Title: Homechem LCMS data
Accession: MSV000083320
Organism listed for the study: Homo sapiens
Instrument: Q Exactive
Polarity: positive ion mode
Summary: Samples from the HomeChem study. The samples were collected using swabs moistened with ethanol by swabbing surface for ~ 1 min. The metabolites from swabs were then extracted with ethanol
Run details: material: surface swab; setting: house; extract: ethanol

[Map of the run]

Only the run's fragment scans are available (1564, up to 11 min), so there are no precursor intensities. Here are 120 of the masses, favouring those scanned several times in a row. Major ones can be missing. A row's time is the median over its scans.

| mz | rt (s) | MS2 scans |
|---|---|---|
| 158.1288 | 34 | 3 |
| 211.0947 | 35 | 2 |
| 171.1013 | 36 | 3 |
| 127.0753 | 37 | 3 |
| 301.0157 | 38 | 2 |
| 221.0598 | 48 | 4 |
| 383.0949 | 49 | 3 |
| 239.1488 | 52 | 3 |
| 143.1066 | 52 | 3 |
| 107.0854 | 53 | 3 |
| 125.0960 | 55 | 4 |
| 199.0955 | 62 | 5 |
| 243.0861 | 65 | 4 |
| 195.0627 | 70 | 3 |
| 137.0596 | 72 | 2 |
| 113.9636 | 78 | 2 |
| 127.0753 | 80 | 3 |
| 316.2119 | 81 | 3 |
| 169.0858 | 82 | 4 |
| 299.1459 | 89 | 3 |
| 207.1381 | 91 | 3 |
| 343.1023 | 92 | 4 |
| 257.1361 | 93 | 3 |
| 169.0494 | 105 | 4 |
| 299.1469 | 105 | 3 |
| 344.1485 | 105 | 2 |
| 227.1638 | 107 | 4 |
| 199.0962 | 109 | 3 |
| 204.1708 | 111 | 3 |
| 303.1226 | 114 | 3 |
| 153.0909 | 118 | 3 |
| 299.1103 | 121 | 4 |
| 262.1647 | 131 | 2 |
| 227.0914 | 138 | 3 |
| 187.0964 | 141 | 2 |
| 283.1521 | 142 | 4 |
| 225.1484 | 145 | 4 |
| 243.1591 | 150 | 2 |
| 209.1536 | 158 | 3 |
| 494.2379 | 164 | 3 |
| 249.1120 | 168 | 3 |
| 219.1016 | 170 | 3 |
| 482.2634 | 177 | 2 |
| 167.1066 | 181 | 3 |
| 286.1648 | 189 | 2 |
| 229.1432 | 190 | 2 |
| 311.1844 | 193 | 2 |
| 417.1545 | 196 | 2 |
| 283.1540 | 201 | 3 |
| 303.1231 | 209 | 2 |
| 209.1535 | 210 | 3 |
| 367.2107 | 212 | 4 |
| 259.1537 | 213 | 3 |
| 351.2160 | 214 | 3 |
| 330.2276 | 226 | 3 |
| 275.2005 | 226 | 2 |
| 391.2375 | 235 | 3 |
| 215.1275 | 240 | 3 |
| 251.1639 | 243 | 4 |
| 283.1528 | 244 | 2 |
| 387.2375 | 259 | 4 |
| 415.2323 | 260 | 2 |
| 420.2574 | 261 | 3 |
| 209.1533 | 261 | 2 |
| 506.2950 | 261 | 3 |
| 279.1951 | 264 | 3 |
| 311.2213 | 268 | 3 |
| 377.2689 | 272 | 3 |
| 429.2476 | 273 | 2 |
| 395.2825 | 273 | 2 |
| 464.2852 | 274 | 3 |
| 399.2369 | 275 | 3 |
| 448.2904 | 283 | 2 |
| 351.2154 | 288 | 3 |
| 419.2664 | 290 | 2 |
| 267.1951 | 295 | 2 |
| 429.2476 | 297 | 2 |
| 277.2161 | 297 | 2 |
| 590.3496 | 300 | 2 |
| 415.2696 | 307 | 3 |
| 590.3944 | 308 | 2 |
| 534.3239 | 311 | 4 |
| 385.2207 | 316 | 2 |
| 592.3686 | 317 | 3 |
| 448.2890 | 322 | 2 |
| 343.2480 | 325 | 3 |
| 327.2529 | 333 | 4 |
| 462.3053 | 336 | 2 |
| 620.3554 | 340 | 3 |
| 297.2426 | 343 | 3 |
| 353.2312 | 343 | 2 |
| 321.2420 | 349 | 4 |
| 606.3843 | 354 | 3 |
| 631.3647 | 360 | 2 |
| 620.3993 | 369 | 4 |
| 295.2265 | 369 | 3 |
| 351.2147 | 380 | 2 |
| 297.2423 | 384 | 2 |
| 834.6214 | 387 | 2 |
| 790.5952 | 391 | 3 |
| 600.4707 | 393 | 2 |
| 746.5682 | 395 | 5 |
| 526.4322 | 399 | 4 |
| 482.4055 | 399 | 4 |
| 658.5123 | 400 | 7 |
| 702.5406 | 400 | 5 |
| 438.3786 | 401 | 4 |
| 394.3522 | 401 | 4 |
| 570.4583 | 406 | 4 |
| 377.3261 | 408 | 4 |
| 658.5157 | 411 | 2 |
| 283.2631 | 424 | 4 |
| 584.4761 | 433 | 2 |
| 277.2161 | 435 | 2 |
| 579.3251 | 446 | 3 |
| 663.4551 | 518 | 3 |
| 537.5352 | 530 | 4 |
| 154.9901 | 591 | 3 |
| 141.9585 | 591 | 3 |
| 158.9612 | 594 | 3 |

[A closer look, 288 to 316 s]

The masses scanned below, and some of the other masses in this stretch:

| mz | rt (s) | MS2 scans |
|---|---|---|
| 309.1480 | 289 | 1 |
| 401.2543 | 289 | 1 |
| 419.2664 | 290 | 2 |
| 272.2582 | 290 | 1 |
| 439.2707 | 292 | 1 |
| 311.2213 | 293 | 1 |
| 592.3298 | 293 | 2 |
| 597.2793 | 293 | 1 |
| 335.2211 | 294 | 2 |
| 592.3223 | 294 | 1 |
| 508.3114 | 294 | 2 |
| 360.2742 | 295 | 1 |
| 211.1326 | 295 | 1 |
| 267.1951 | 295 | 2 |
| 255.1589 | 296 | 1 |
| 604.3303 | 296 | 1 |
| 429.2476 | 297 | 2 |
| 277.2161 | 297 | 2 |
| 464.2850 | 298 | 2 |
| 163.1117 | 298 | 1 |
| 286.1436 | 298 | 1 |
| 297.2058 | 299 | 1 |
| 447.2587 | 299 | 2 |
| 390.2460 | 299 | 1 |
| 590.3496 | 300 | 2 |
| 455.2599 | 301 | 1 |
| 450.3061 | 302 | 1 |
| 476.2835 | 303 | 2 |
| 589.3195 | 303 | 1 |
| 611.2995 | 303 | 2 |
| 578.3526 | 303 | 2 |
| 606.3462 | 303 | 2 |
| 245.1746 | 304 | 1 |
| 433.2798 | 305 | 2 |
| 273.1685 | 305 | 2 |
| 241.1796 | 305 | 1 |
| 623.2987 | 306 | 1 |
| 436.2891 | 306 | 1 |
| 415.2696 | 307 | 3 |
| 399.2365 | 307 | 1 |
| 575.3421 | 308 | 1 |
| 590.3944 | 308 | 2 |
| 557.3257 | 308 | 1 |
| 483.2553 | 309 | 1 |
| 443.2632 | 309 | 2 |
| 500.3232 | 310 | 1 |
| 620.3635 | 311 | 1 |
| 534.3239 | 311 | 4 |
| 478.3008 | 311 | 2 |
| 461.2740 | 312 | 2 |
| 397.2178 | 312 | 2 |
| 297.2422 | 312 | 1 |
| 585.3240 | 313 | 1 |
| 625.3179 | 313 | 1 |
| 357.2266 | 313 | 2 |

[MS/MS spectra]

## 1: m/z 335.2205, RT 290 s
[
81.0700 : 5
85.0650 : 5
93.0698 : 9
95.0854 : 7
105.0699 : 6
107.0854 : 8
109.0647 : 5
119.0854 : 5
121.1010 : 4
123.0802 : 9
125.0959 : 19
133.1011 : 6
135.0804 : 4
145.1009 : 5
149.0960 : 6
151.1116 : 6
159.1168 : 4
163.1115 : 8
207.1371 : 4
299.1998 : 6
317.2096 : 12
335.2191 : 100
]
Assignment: Losses from the precursor: H2O to 317.2096, 2 H2O to 299.1998. Small ions: 163.1115 C11H15O+, 159.1168 C12H15+, 151.1116 C10H15O+, 149.0960 C10H13O+, 145.1009 C11H13+, 133.1011 C10H13+, 119.0854 C9H11+, 109.0647 C7H9O+, 107.0854 C8H11+, 105.0699 C8H9+, 95.0854 C7H11+, 93.0698 C7H9+, 85.0650 C5H9O+, 81.0700 C6H9+.

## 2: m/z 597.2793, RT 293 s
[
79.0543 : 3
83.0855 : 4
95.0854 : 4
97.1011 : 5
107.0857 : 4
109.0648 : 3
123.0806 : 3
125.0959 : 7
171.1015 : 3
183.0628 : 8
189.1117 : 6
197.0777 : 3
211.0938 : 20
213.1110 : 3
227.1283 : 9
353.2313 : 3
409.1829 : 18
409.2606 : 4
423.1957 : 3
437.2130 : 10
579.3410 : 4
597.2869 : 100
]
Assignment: Small ions: 171.1015 C9H15O3+, 109.0648 C7H9O+, 107.0857 C8H11+, 97.1011 C7H13+, 95.0854 C7H11+, 83.0855 C6H11+, 79.0543 C6H7+.

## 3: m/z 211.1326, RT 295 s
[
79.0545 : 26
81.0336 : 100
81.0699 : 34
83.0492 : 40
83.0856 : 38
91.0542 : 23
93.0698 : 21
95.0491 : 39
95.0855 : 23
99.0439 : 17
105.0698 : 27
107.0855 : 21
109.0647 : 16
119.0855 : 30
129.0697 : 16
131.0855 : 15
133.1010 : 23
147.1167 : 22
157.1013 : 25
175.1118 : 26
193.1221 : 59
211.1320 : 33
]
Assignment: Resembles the [M+H-H2O]+ spectrum of Brassylic acid (O=C(O)CCCCCCCCCCCC(=O)O, m/z 227.1642); the precursor differs by -CH4. That gives C12H19O3+. The formula is firmer than the structure.
Annotated peaks: 211.1320 = precursor; 193.1221 = C12H17O2+ (loss of H2O); 175.1118 = C12H15O+ (loss of 2 H2O); 157.1013 = C12H13+ (loss of 3 H2O); 147.1167 = C11H15+ (loss of CH2O2 + H2O); 133.1010 = C10H13+ (loss of C2H6O3); 131.0855 = C10H11+; 129.0697 = C10H9+; 119.0855 = C9H11+ (loss of C3H8O3); 109.0647 = C7H9O+; 107.0855 = C8H11+; 105.0698 = C8H9+; 99.0439 = C5H7O2+; 95.0855 = C7H11+; 95.0491 = C6H7O+; 93.0698 = C7H9+; 91.0542 = C7H7+; 83.0856 = C6H11+; 83.0492 = C5H7O+; 81.0699 = C6H9+; 81.0336 = C5H5O+; 79.0545 = C6H7+

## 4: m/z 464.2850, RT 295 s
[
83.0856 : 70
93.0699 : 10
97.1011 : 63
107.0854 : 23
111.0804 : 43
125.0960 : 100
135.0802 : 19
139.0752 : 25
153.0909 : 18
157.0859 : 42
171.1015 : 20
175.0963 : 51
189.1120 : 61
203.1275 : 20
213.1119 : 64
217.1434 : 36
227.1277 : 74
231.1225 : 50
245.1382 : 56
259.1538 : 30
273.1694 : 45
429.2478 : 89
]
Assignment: Likely formula C22H38O9 ([M+NH4]+, ion C22H42NO9+). Estimated probability 1.00. Class: Glycerolipids.
Annotated peaks: 429.2478 = C22H37O8+ (loss of H2O + NH3); 273.1694 = C14H25O5+; 259.1538 = C13H23O5+; 245.1382 = C12H21O5+; 231.1225 = C11H19O5+; 227.1277 = C12H19O4+; 217.1434 = C11H21O4+; 213.1119 = C11H17O4+; 203.1275 = C10H19O4+; 189.1120 = C9H17O4+; 175.0963 = C8H15O4+; 171.1015 = C9H15O3+; 157.0859 = C8H13O3+; 153.0909 = C9H13O2+; 139.0752 = C8H11O2+; 111.0804 = C7H11O+; 107.0854 = C8H11+; 97.1011 = C7H13+; 93.0699 = C7H9+; 83.0856 = C6H11+

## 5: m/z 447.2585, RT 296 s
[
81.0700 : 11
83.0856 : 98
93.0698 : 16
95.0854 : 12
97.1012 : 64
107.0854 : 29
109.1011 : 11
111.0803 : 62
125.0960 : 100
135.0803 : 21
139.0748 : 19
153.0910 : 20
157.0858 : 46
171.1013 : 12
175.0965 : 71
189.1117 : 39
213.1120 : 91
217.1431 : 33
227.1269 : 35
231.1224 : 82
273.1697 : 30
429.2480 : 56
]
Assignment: Appears at about the same time as scan 4, and together they fit one molecule, C22H38O9, as [M+NH4]+ there and [M+H]+ here. So this ion is probably C22H39O9+.
Annotated peaks: 429.2480 = C22H37O8+ (loss of H2O); 273.1697 = C14H25O5+; 231.1224 = C11H19O5+; 227.1269 = C12H19O4+; 217.1431 = C11H21O4+; 213.1120 = C11H17O4+; 189.1117 = C9H17O4+; 175.0965 = C8H15O4+; 171.1013 = C9H15O3+; 157.0858 = C8H13O3+; 153.0910 = C9H13O2+; 139.0748 = C8H11O2+; 111.0803 = C7H11O+; 109.1011 = C8H13+; 107.0854 = C8H11+; 97.1012 = C7H13+; 95.0854 = C7H11+; 93.0698 = C7H9+; 83.0856 = C6H11+; 81.0700 = C6H9+

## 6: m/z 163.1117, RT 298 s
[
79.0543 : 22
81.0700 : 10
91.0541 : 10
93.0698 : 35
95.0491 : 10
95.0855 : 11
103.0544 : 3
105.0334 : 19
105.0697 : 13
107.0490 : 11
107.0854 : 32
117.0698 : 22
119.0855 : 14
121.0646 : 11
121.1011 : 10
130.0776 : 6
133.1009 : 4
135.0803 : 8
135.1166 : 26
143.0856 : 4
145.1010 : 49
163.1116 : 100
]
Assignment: The ion is C11H15O+. Estimated probability 1.00.
Annotated peaks: 163.1116 = precursor; 145.1010 = C11H13+ (loss of H2O); 135.1166 = C10H15+ (loss of CO); 133.1009 = C10H13+ (loss of CH2O); 130.0776 = C10H10+•; 121.0646 = C8H9O+ (loss of C3H6); 119.0855 = C9H11+ (loss of C2H4O); 117.0698 = C9H9+ (loss of C2H6O); 107.0854 = C8H11+ (loss of C3H4O); 107.0490 = C7H7O+ (loss of C4H8); 105.0697 = C8H9+ (loss of C3H6O); 105.0334 = C7H5O+ (loss of C4H10); 103.0544 = C8H7+ (loss of C3H8O); 95.0855 = C7H11+ (loss of C4H4O); 95.0491 = C6H7O+ (loss of C5H8); 93.0698 = C7H9+ (loss of C4H6O); 91.0541 = C7H7+ (loss of C4H8O); 81.0700 = C6H9+ (loss of C5H6O); 79.0543 = C6H7+ (loss of C5H8O)

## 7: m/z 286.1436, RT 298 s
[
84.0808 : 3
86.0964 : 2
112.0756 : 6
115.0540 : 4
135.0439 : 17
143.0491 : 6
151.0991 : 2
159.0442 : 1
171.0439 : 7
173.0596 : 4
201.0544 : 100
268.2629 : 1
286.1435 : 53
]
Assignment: [M+H]+ of Piperine (C17H19NO3); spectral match. c1(C=CC=CC(=O)N2CCCCC2)ccc2c(c1)OCO2. Belongs to Alkaloids and derivatives.
Annotated peaks: 286.1435 = precursor; 201.0544 = C12H9O3+ from *C(=O)C=CC=Cc1ccc2c(c1)OCO2; 173.0596 = C11H9O2+ from *C=CC=Cc1ccc2c(c1)OCO2; 171.0439 = C11H7O2+; 159.0442 = C10H7O2+; 143.0491 = C10H7O+; 135.0439 = C8H7O2+; 115.0540 = C9H7+; 112.0756 = C6H10NO+ from *C(=O)N1CCCCC1; 86.0964 = C5H12N+ from *N1CCCCC1; 84.0808 = C5H10N+ tetrahydropyridinium (piperidine type)

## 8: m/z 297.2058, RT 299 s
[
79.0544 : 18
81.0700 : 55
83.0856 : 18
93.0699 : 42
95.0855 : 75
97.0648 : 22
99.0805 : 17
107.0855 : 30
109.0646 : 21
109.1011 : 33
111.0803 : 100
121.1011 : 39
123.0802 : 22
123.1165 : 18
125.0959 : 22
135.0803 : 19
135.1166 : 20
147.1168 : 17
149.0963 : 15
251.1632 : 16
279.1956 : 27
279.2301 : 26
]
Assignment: Likely formula C17H28O4 ([M+H]+, ion C17H29O4+). Estimated probability 0.77.
Annotated peaks: 279.1956 = C17H27O3+ (loss of H2O); 251.1632 = C15H23O3+ (loss of C2H6O); 149.0963 = C10H13O+; 147.1168 = C11H15+; 135.1166 = C10H15+; 123.1165 = C9H15+; 111.0803 = C7H11O+; 109.1011 = C8H13+; 109.0646 = C7H9O+; 107.0855 = C8H11+; 99.0805 = C6H11O+; 97.0648 = C6H9O+; 95.0855 = C7H11+; 93.0699 = C7H9+; 83.0856 = C6H11+; 81.0700 = C6H9+; 79.0544 = C6H7+

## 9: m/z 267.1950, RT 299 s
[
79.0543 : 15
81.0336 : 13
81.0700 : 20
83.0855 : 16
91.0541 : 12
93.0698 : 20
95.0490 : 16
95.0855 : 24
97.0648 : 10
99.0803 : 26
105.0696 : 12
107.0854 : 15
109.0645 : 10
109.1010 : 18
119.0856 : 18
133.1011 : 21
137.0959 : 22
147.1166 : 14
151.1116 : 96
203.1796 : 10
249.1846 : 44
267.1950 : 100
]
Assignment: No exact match. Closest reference: FA 18:2;O3 ([M+H-2H2O]+ 293.2111), shifted by -26.0157 (-C2H2). That gives C16H27O3+. Treat the relationship as a lead only.
Annotated peaks: 267.1950 = precursor; 249.1846 = C16H25O2+ (loss of H2O); 203.1796 = C15H23+ (loss of CH2O2 + H2O); 151.1116 = C10H15O+; 147.1166 = C11H15+; 137.0959 = C9H13O+; 133.1011 = C10H13+; 119.0856 = C9H11+; 109.1010 = C8H13+; 109.0645 = C7H9O+; 107.0854 = C8H11+; 105.0696 = C8H9+; 99.0803 = C6H11O+; 97.0648 = C6H9O+; 95.0855 = C7H11+; 95.0490 = C6H7O+; 93.0698 = C7H9+; 91.0541 = C7H7+; 83.0855 = C6H11+; 81.0700 = C6H9+; 81.0336 = C5H5O+; 79.0543 = C6H7+

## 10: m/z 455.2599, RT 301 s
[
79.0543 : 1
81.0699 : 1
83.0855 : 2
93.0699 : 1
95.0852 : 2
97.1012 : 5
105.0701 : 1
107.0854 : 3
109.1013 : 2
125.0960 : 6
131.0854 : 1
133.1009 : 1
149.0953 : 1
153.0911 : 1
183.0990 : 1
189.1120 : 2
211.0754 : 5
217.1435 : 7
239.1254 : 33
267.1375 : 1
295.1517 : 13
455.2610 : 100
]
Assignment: The ion is C22H40NaO8+. This ion alone may not settle the call. Estimated probability 0.93.
Annotated peaks: 455.2610 = precursor; 295.1517 = C14H24NaO5+; 239.1254 = C11H20NaO4+; 217.1435 = C11H21O4+; 211.0754 = C14H11O2+; 189.1120 = C9H17O4+; 183.0990 = C8H16NaO3+; 149.0953 = C10H13O+; 109.1013 = C8H13+; 107.0854 = C8H11+; 97.1012 = C7H13+; 95.0852 = C7H11+; 83.0855 = C6H11+

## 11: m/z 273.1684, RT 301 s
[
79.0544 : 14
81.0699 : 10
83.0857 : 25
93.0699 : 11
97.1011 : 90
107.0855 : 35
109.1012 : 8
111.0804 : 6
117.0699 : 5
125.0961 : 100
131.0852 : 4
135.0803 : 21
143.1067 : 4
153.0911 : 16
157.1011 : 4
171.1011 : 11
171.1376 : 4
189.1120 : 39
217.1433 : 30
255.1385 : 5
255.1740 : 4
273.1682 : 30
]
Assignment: Likely formula C14H24O5 ([M+H]+, ion C14H25O5+). Estimated probability 0.84.
Annotated peaks: 273.1682 = precursor; 217.1433 = C11H21O4+ (loss of C3H4O); 189.1120 = C9H17O4+ (loss of C5H8O); 171.1376 = C10H19O2+; 171.1011 = C9H15O3+; 157.1011 = C12H13+; 153.0911 = C9H13O2+; 117.0699 = C9H9+; 111.0804 = C7H11O+; 109.1012 = C8H13+; 107.0855 = C8H11+; 97.1011 = C7H13+; 93.0699 = C7H9+; 83.0857 = C6H11+; 81.0699 = C6H9+; 79.0544 = C6H7+

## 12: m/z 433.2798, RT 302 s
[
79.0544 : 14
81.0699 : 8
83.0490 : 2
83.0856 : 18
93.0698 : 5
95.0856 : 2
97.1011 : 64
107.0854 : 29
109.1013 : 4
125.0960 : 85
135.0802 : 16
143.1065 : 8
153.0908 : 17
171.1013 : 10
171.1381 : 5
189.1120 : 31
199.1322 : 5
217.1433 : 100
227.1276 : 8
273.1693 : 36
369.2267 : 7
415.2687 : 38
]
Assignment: Tentative composition C22H41O8+. Estimated probability 0.88.
Annotated peaks: 415.2687 = C22H39O7+ (loss of H2O); 369.2267 = C20H33O6+; 273.1693 = C14H25O5+; 227.1276 = C12H19O4+; 217.1433 = C11H21O4+; 199.1322 = C11H19O3+; 189.1120 = C9H17O4+; 171.1381 = C10H19O2+; 171.1013 = C9H15O3+; 153.0908 = C9H13O2+; 143.1065 = C8H15O2+; 107.0854 = C8H11+; 97.1011 = C7H13+; 93.0698 = C7H9+; 83.0856 = C6H11+; 81.0699 = C6H9+; 79.0544 = C6H7+

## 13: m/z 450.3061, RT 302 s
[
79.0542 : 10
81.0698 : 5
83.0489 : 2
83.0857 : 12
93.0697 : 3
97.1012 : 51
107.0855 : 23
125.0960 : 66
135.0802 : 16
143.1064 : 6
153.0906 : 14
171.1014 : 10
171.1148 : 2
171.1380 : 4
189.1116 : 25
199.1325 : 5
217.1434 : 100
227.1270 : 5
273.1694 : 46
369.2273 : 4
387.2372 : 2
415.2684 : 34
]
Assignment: The ion is C22H44NO8+. Estimated probability 0.98.
Annotated peaks: 415.2684 = C22H39O7+ (loss of H2O + NH3); 369.2273 = C20H33O6+; 273.1694 = C14H25O5+; 227.1270 = C12H19O4+; 217.1434 = C11H21O4+; 199.1325 = C11H19O3+; 189.1116 = C9H17O4+; 171.1380 = C10H19O2+; 171.1014 = C9H15O3+; 153.0906 = C9H13O2+; 143.1064 = C8H15O2+; 107.0855 = C8H11+; 97.1012 = C7H13+; 83.0857 = C6H11+; 81.0698 = C6H9+; 79.0542 = C6H7+

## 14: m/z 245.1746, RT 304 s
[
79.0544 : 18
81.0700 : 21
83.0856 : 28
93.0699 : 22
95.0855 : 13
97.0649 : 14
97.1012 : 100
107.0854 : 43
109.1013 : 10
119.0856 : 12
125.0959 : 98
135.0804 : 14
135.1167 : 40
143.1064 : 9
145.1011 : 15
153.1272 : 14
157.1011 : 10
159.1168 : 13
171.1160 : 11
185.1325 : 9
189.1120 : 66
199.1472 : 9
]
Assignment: Likely formula C13H24O4 ([M+H]+, ion C13H25O4+). Estimated probability 0.98.
Annotated peaks: 189.1120 = C9H17O4+ (loss of C4H8); 159.1168 = C12H15+; 157.1011 = C12H13+; 153.1272 = C10H17O+ (loss of C3H8O3); 145.1011 = C11H13+; 143.1064 = C8H15O2+; 135.1167 = C10H15+; 119.0856 = C9H11+; 109.1013 = C8H13+; 107.0854 = C8H11+; 97.1012 = C7H13+; 97.0649 = C6H9O+; 95.0855 = C7H11+; 93.0699 = C7H9+; 83.0856 = C6H11+; 81.0700 = C6H9+; 79.0544 = C6H7+

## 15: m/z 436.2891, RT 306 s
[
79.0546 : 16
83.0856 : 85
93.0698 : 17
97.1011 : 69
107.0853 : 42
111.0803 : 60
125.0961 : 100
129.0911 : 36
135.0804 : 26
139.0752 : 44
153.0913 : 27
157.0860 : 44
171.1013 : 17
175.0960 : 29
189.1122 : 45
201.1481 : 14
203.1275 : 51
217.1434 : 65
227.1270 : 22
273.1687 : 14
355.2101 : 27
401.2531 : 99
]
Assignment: Tentative composition C21H42NO8+.
Annotated peaks: 401.2531 = C21H37O7+ (loss of H2O + NH3); 355.2101 = C19H31O6+; 273.1687 = C14H25O5+; 227.1270 = C12H19O4+; 217.1434 = C11H21O4+; 203.1275 = C10H19O4+; 201.1481 = C11H21O3+; 189.1122 = C9H17O4+; 175.0960 = C8H15O4+; 171.1013 = C9H15O3+; 157.0860 = C8H13O3+; 153.0913 = C9H13O2+; 139.0752 = C8H11O2+; 129.0911 = C7H13O2+; 111.0803 = C7H11O+; 107.0853 = C8H11+; 97.1011 = C7H13+; 93.0698 = C7H9+; 83.0856 = C6H11+; 79.0546 = C6H7+

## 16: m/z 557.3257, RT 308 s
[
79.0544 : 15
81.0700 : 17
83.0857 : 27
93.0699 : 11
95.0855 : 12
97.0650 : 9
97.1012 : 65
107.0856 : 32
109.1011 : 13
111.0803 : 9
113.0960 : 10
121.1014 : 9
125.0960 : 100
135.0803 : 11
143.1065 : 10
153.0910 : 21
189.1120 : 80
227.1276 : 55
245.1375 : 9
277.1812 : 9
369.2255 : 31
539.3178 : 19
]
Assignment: Level 4: C36H45O5+.
Annotated peaks: 245.1375 = C12H21O5+; 227.1276 = C12H19O4+; 189.1120 = C9H17O4+; 153.0910 = C9H13O2+; 143.1065 = C8H15O2+; 113.0960 = C7H13O+; 111.0803 = C7H11O+; 109.1011 = C8H13+; 107.0856 = C8H11+; 97.1012 = C7H13+; 97.0650 = C6H9O+; 95.0855 = C7H11+; 93.0699 = C7H9+; 83.0857 = C6H11+; 81.0700 = C6H9+; 79.0544 = C6H7+

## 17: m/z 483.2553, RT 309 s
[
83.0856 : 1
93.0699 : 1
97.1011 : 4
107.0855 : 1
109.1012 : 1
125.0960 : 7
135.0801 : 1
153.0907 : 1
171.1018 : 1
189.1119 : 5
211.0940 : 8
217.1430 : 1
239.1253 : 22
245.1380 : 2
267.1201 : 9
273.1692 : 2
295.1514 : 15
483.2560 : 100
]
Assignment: Likely formula C23H40O9 ([M+Na]+, ion C23H40NaO9+). Estimated probability 0.98. Class: Glycerolipids.
Annotated peaks: 483.2560 = precursor; 295.1514 = C14H24NaO5+; 273.1692 = C14H25O5+; 267.1201 = C12H20NaO5+; 245.1380 = C12H21O5+; 239.1253 = C11H20NaO4+; 217.1430 = C11H21O4+; 211.0940 = C9H16NaO4+; 189.1119 = C9H17O4+; 171.1018 = C9H15O3+; 153.0907 = C9H13O2+; 107.0855 = C8H11+; 97.1011 = C7H13+; 83.0856 = C6H11+
Structure candidates for C23H40O9 [M+Na]+, most likely first: CCOC(=O)CCCCCCCC(=O)OCC(CO)OC(=O)CCCCCCCC(=O)O (in silico) 7%; CCOC(=O)CCCCCCCC(=O)OCC(O)COC(=O)CCCCCCCC(=O)O (in silico) 3%; not listed 90%

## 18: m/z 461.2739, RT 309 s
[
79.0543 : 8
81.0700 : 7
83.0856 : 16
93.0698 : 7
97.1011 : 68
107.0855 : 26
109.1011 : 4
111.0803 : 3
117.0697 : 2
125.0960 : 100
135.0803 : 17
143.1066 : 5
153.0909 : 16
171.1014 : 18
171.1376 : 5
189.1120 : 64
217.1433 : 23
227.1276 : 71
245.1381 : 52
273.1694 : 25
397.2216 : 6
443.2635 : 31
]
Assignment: Appears at about the same time as scan 17, and the two masses fit one molecule, C23H40O9, as [M+Na]+ there and [M+H]+ here. The ion is then C23H41O9+.
Annotated peaks: 443.2635 = C23H39O8+ (loss of H2O); 397.2216 = C21H33O7+; 273.1694 = C14H25O5+; 245.1381 = C12H21O5+; 227.1276 = C12H19O4+; 217.1433 = C11H21O4+; 189.1120 = C9H17O4+; 171.1376 = C10H19O2+; 171.1014 = C9H15O3+; 153.0909 = C9H13O2+; 143.1066 = C8H15O2+; 109.1011 = C8H13+; 107.0855 = C8H11+; 97.1011 = C7H13+; 93.0698 = C7H9+; 83.0856 = C6H11+; 81.0700 = C6H9+; 79.0543 = C6H7+

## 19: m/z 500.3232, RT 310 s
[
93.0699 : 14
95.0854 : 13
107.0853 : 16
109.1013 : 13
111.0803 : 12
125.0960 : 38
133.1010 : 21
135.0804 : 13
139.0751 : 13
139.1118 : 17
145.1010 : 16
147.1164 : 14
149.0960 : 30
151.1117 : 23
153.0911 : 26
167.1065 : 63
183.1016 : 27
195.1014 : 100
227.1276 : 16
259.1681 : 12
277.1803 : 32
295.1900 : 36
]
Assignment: Likely formula C26H42O8 ([M+NH4]+, ion C26H46NO8+). Estimated probability 0.95.
Annotated peaks: 295.1900 = C17H27O4+; 277.1803 = C17H25O3+; 259.1681 = C17H23O2+; 227.1276 = C12H19O4+; 195.1014 = C11H15O3+; 183.1016 = C10H15O3+; 167.1065 = C10H15O2+; 153.0911 = C9H13O2+; 151.1117 = C10H15O+; 149.0960 = C10H13O+; 147.1164 = C11H15+; 145.1010 = C11H13+; 139.1118 = C9H15O+; 139.0751 = C8H11O2+; 133.1010 = C10H13+; 111.0803 = C7H11O+; 109.1013 = C8H13+; 107.0853 = C8H11+; 95.0854 = C7H11+; 93.0699 = C7H9+

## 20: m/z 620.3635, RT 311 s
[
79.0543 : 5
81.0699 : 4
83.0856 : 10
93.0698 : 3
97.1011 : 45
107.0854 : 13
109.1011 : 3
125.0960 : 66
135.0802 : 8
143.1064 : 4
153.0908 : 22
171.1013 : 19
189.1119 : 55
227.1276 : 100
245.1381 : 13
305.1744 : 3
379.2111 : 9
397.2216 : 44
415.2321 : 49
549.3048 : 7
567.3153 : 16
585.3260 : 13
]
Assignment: Tentative composition C30H54NO12+.
Annotated peaks: 585.3260 = C30H49O11+ (loss of H2O + NH3); 567.3153 = C30H47O10+ (loss of 2 H2O + NH3); 549.3048 = C30H45O9+; 415.2321 = C21H35O8+; 397.2216 = C21H33O7+; 245.1381 = C12H21O5+; 227.1276 = C12H19O4+; 189.1119 = C9H17O4+; 171.1013 = C9H15O3+; 153.0908 = C9H13O2+; 107.0854 = C8H11+; 97.1011 = C7H13+; 83.0856 = C6H11+; 79.0543 = C6H7+

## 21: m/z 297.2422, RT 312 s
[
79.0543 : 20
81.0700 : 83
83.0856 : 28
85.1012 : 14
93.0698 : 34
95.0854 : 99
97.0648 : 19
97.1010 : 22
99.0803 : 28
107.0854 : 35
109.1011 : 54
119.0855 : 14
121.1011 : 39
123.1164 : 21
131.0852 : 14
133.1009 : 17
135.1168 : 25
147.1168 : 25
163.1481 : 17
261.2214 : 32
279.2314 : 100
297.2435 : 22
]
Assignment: The ion is C18H33O3+. Estimated probability 1.00.
Annotated peaks: 297.2435 = precursor; 279.2314 = C18H31O2+ (loss of H2O); 261.2214 = C18H29O+ (loss of 2 H2O); 163.1481 = C12H19+; 147.1168 = C11H15+; 135.1168 = C10H15+; 133.1009 = C10H13+; 131.0852 = C10H11+; 123.1164 = C9H15+; 119.0855 = C9H11+; 109.1011 = C8H13+; 107.0854 = C8H11+; 99.0803 = C6H11O+; 97.1010 = C7H13+; 97.0648 = C6H9O+; 95.0854 = C7H11+; 93.0698 = C7H9+; 85.1012 = C6H13+; 83.0856 = C6H11+; 81.0700 = C6H9+; 79.0543 = C6H7+

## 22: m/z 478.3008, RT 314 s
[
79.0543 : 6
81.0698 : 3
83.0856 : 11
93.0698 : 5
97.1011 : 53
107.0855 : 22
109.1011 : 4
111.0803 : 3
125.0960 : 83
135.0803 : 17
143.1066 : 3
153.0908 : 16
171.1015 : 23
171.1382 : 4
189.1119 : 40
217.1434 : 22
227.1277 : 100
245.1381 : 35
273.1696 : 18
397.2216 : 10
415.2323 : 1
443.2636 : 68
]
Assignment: Appears at about the same time as scan 17, and together they fit one molecule, C23H40O9, as [M+Na]+ there and [M+NH4]+ here. So this ion is probably C23H44NO9+.
Annotated peaks: 443.2636 = C23H39O8+ (loss of H2O + NH3); 397.2216 = C21H33O7+; 273.1696 = C14H25O5+; 245.1381 = C12H21O5+; 227.1277 = C12H19O4+; 217.1434 = C11H21O4+; 189.1119 = C9H17O4+; 171.1015 = C9H15O3+; 153.0908 = C9H13O2+; 109.1011 = C8H13+; 107.0855 = C8H11+; 97.1011 = C7H13+; 93.0698 = C7H9+; 83.0856 = C6H11+; 79.0543 = C6H7+
Structure candidates for C23H40O9 [M+NH4]+, most likely first: CCOC(=O)CCCCCCCC(=O)OCC(O)COC(=O)CCCCCCCC(=O)O (in silico) 8%; CCOC(=O)CCCCCCCC(=O)OCC(CO)OC(=O)CCCCCCCC(=O)O (in silico) 6%; CCOC(=O)CCCCCCCC(=O)OC(CO)COC(=O)CCCCCCCC(=O)O (in silico) 3%; not listed 83%

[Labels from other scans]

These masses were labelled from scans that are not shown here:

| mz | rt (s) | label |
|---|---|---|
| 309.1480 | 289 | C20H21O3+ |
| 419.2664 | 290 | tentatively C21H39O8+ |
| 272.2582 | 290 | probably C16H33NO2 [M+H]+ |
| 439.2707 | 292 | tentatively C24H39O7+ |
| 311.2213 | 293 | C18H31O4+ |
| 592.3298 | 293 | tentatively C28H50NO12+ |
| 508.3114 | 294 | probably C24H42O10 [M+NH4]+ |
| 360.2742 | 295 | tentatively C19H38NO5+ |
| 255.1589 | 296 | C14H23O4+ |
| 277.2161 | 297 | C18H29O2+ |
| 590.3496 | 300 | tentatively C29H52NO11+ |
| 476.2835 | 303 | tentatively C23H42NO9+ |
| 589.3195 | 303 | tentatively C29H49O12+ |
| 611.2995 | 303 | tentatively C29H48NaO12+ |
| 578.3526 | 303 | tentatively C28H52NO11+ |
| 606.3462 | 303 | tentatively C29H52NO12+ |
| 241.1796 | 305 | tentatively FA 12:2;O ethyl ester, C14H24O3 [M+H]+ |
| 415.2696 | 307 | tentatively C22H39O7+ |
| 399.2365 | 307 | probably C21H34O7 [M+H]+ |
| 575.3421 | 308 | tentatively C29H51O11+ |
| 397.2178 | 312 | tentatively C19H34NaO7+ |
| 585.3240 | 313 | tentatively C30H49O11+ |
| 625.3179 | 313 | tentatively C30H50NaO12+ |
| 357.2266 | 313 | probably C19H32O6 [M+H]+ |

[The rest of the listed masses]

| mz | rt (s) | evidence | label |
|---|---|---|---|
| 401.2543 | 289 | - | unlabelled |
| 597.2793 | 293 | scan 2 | unlabelled |
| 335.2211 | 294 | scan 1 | unlabelled |
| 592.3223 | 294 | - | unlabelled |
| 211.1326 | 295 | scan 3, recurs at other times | C12H19O3+ (perhaps background, or a peak's tail) |
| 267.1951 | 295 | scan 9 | C16H27O3+ |
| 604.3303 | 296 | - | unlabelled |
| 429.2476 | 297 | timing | probably [M+H-H2O]+ of the molecule that gives 447.2587 (C22H38O9) |
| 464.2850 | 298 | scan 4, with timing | probably [M+NH4]+ of the molecule that gives 447.2587 (C22H38O9) |
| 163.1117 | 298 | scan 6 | C11H15O+ |
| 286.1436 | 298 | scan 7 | putatively Piperine, C17H19NO3 [M+H]+ |
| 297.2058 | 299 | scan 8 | probably C17H28O4 [M+H]+ |
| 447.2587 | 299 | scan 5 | probably C22H38O9 [M+H]+ |
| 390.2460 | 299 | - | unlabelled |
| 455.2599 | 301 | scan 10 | probably C22H40NaO8+ |
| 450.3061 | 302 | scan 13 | C22H44NO8+ |
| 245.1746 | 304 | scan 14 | probably C13H24O4 [M+H]+ |
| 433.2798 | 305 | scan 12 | tentatively C22H41O8+ |
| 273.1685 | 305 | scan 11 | probably C14H24O5 [M+H]+ |
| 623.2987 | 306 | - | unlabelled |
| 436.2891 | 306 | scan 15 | tentatively C21H42NO8+ |
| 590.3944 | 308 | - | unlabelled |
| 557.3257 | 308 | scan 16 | C36H45O5+ |
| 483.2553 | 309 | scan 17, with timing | probably [M+Na]+ of the molecule that gives 461.2740 (C23H40O9) |
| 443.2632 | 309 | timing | probably [M+H-H2O]+ of the molecule that gives 461.2740 (C23H40O9) |
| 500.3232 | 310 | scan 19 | probably C26H42O8 [M+NH4]+ |
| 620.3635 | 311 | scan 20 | tentatively C30H54NO12+ |
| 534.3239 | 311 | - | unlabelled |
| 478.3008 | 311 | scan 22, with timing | probably [M+NH4]+ of the molecule that gives 461.2740 (C23H40O9) |
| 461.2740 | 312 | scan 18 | probably C23H40O9 [M+H]+ |
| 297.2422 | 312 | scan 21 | C18H33O3+ |

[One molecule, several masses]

- At 299 s, 3 masses probably come from one molecule, C22H38O9: 447.2587 [M+H]+, 464.2850 [M+NH4]+ and 429.2476 [M+H-H2O]+.
- At 312 s, 4 masses probably come from one molecule, C23H40O9: 461.2740 [M+H]+, 483.2553 [M+Na]+, 478.3008 [M+NH4]+ and 443.2632 [M+H-H2O]+.